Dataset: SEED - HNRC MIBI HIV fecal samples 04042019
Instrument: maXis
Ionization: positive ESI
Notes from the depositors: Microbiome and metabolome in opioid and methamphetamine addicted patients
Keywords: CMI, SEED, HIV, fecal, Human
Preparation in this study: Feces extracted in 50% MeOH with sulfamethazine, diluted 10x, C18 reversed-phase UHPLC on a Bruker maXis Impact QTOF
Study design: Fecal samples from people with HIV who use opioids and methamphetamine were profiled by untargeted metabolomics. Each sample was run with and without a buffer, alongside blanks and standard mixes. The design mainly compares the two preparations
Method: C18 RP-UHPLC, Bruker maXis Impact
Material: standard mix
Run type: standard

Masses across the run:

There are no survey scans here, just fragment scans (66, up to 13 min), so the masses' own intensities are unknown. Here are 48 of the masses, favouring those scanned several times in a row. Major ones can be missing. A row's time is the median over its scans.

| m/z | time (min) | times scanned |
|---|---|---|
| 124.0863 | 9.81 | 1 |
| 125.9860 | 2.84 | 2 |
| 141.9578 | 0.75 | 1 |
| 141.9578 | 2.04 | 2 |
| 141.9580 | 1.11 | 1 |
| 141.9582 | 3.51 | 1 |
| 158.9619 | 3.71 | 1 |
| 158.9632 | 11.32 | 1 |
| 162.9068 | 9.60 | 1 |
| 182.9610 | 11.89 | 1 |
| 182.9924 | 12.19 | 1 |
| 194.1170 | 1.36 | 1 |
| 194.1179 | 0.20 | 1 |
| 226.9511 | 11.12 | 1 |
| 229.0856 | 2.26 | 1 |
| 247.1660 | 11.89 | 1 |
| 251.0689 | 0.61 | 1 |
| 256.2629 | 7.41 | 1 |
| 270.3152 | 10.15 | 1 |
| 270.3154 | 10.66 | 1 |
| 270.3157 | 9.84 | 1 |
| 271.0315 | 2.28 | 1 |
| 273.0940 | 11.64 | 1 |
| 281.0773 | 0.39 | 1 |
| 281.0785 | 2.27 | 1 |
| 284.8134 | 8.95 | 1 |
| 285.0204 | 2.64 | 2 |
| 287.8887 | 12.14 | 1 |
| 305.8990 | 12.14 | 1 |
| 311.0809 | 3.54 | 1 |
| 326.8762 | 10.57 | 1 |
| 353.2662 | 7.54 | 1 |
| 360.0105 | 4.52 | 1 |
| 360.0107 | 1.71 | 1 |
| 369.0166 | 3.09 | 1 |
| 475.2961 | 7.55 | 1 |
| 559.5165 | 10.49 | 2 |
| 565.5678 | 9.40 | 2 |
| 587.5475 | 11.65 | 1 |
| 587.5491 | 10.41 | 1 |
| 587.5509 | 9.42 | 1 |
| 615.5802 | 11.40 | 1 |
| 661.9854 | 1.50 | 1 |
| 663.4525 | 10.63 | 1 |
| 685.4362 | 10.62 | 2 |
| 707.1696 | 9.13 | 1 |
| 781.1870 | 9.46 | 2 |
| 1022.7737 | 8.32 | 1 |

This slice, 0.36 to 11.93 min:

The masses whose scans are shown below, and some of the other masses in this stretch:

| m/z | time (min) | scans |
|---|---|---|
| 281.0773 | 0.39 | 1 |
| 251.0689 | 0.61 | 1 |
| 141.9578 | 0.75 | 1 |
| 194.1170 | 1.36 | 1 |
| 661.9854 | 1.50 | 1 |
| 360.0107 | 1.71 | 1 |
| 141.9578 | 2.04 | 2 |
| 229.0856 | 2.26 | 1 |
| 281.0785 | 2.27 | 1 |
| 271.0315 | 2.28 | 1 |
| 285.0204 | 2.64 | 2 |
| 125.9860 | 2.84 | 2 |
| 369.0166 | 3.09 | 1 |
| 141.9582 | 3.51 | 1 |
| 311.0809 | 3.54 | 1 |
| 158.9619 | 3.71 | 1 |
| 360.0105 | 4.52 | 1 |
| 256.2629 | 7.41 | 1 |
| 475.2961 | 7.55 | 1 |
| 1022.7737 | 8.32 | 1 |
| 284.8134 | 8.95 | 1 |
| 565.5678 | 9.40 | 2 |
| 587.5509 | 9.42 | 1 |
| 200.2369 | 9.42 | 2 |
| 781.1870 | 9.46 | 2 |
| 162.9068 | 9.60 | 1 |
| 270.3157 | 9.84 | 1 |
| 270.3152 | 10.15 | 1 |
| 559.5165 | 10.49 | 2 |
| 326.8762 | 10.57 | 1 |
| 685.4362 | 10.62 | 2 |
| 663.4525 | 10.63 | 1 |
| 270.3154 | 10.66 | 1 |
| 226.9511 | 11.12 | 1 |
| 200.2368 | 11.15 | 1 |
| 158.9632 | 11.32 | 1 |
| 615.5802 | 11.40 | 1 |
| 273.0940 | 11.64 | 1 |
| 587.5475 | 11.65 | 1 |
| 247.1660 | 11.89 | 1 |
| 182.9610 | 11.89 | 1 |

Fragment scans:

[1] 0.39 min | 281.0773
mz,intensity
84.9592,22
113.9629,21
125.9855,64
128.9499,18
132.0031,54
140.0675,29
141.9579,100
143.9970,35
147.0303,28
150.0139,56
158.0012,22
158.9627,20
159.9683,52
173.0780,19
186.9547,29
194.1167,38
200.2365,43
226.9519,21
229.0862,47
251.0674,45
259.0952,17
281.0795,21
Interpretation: Losses from the precursor: CH2O to 251.0674. No formula scored well. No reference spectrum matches.

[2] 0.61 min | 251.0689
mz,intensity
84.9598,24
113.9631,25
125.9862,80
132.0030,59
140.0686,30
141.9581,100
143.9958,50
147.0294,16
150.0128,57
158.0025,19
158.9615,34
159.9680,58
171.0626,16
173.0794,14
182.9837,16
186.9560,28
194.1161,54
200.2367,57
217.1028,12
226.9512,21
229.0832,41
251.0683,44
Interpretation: No formula scored well. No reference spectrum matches.

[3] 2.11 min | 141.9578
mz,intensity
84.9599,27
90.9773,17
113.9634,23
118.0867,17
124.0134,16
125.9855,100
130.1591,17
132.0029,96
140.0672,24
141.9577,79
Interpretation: Losses from the precursor: CO to 113.9634. No formula scored well. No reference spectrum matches.

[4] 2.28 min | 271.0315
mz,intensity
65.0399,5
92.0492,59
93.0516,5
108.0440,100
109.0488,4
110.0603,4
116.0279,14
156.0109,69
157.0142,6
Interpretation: [M+H]+, C9H10N4O2S2, c1(N)ccc(S(=O)(=O)Nc2nnc(C)s2)cc1, sulfamethizole [level 2]. Compound class: Benzenoids > Benzene and substituted derivatives.

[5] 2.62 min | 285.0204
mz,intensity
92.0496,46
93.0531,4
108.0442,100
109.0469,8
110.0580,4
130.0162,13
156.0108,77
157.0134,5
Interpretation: Fragment formulas: 156.0108 C6H6NO2S+, 108.0442 C6H6NO+, 92.0496 C6H6N+. C10H9ClN4O2S, seen as [M+H]+. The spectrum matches Sulfachloropyridazine, Nc1ccc(S(=O)(=O)Nc2ccc(Cl)nn2)cc1 (MSI level 2). Compound class: Benzenoids / Benzene and substituted derivatives.

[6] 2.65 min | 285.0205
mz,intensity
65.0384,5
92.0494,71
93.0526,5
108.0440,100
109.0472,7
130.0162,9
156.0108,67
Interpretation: [M+H]+ of Sulfachloropyridazine (C10H9ClN4O2S); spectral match. Nc1ccc(S(=O)(=O)Nc2ccc(Cl)nn2)cc1. Belongs to Benzene and substituted derivatives.

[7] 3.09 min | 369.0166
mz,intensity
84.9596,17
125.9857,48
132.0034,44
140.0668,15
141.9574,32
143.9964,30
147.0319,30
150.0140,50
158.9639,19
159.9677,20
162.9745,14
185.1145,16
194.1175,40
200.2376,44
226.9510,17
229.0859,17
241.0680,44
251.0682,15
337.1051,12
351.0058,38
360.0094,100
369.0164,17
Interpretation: Losses from the precursor: H2O to 351.0058. No formula scored well. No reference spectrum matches.

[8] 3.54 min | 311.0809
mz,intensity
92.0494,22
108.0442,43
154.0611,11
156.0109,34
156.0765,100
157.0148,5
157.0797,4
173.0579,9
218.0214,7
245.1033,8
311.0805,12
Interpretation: [M+H]+ of C12H14N4O4S, probably Sulfadimethoxine, COc1cc(NS(=O)(=O)c2ccc(N)cc2)nc(OC)n1. (p = 0.79). Class: Benzene and substituted derivatives.
Structure candidates for C12H14N4O4S [M+H]+, most likely first: 79% Sulfadimethoxine, COc1cc(NS(=O)(=O)c2ccc(N)cc2)nc(OC)n1; 9% sulphamoprine, COc1cc(OC)nc(NS(=O)(=O)c2ccc(N)cc2)n1; 5% Sulfadoxine, COc1ncnc(NS(=O)(=O)c2ccc(N)cc2)c1OC; 7% not listed

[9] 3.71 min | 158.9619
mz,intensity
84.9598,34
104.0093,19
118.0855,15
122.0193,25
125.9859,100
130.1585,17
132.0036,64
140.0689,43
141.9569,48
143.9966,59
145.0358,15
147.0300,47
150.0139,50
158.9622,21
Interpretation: No formula scored well. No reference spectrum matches.

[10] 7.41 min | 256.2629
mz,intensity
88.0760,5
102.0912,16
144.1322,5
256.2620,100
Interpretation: Fragments: 102.0912 C5H12NO+, 88.0760 C4H10NO+. C16H34NO+; most likely C16H33NO as [M+H]+. No structure assigned. (p = 0.84).
Structure candidates for C16H33NO [M+H]+, most likely first: 8% N-(12-methyltridecyl)acetamide, CC(=O)NCCCCCCCCCCCC(C)C; 6% Palmitamide, CCCCCCCCCCCCCCCC(N)=O; 5% N-(9-methyldecyl)pentanamide, CCCCC(=O)NCCCCCCCCC(C)C; 5% N-methylpentadecanamide, CCCCCCCCCCCCCCC(=O)NC; 76% not listed

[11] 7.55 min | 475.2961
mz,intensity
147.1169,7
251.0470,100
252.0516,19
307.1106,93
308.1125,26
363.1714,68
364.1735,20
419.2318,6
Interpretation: C28H44O4P+; most likely C28H43O4P as [M+H]+. No structure assigned. (p = 0.90) Class: Organic phosphoric acids and derivatives.

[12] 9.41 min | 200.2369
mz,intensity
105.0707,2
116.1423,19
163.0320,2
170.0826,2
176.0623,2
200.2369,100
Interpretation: Composition C13H30N+; not identified further. (p = 0.98) Class: Organonitrogen compounds.

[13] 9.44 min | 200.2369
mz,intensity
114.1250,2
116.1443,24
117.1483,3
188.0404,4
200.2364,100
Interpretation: Composition C13H30N+; not identified further. (p = 0.91) Class: Organonitrogen compounds.

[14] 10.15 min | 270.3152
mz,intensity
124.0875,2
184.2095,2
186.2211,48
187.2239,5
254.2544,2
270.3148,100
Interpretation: Composition C18H40N+; not identified further. (p = 1.00) Class: Organonitrogen compounds.

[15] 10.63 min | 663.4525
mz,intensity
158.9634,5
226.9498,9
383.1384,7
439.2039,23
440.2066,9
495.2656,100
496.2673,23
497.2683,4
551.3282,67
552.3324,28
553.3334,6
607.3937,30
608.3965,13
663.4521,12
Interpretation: [M+H]+ of Tris(2,4-di-tert-butylphenyl)phosphate (C42H63O4P); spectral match. CC(C)(C)c1ccc(OP(=O)(Oc2ccc(C(C)(C)C)cc2C(C)(C)C)Oc2ccc(C(C)(C)C)cc2C(C)(C)C)c(C(C)(C)C)c1. Belongs to Organic acids and derivatives > Organic phosphoric acids and derivatives.

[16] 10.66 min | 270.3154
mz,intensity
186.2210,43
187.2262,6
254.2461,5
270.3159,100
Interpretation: Composition C18H40N+; not identified further. (p = 0.99) Class: Organonitrogen compounds.

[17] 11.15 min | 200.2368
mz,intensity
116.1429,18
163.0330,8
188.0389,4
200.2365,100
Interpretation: Composition C13H30N+; not identified further. (p = 0.99) Class: Organonitrogen compounds.

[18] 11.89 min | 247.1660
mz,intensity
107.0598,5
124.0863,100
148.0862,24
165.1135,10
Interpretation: Fragments: 148.0862 C8H10N3+, 124.0863 C6H10N3+. Ion formula probably C12H19N6+. (p = 0.74)

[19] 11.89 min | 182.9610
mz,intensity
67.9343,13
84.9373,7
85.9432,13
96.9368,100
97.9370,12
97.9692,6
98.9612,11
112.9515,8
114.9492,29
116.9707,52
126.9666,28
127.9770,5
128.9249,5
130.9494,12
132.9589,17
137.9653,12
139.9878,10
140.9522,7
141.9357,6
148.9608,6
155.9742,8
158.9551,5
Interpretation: Reads as inorganic or metal-containing ion. (p = 0.80)

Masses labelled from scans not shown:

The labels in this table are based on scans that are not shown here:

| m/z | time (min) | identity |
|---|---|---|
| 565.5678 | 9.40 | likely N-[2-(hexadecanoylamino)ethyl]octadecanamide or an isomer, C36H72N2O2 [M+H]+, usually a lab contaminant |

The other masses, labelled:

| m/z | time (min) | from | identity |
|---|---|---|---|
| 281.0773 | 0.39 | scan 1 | no label |
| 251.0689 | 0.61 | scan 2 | no label |
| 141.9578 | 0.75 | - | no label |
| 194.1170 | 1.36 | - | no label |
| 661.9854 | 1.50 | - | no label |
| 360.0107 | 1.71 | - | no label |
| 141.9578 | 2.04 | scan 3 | no label |
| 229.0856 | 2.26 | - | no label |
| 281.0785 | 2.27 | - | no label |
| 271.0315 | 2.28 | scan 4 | putatively sulfamethizole, C9H10N4O2S2 [M+H]+, often an added standard |
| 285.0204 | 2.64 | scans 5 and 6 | putatively Sulfachloropyridazine, C10H9ClN4O2S [M+H]+, often an added standard |
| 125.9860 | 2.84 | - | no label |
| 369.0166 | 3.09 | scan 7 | no label |
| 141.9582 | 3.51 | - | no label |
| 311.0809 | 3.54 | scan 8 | likely Sulfadimethoxine, C12H14N4O4S [M+H]+, often an added standard |
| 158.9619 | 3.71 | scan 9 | no label |
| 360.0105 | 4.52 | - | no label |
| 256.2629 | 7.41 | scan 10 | probably C16H33NO [M+H]+ |
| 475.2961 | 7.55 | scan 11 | probably C28H43O4P [M+H]+ |
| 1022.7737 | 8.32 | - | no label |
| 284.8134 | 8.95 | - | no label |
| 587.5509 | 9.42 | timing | probably [M+Na]+ of the molecule that gives 565.5678 (likely N-[2-(hexadecanoylamino)ethyl]octadecanamide or an isomer), usually a lab contaminant |
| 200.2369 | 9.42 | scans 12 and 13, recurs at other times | C13H30N+ (perhaps background, or a peak's tail) |
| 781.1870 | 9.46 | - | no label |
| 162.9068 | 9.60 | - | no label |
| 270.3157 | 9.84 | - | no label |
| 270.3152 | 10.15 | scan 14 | C18H40N+ |
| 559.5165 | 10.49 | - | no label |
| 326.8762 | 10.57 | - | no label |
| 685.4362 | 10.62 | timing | probably [M+Na]+ of the molecule that gives 663.4525 (putatively Tris(2,4-di-tert-butylphenyl)phosphate), usually a lab contaminant |
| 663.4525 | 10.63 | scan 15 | putatively Tris(2,4-di-tert-butylphenyl)phosphate, C42H63O4P [M+H]+, usually a lab contaminant |
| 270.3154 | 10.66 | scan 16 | C18H40N+ |
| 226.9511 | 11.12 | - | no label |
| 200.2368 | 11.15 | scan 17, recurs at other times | C13H30N+ (perhaps background, or a peak's tail) |
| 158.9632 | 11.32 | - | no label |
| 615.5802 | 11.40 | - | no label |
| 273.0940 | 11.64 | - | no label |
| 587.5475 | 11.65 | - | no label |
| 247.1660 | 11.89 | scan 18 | tentatively C12H19N6+ |
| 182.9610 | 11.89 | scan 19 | probably an inorganic or metal-containing ion |

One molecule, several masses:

- At 9.40 min, 2 masses probably come from one molecule, likely N-[2-(hexadecanoylamino)ethyl]octadecanamide or an isomer (C36H72N2O2), usually a lab contaminant: 565.5678 [M+H]+ and 587.5509 [M+Na]+.
- At 10.63 min, 2 masses probably come from one molecule, putatively Tris(2,4-di-tert-butylphenyl)phosphate (C42H63O4P), usually a lab contaminant: 663.4525 [M+H]+ and 685.4362 [M+Na]+.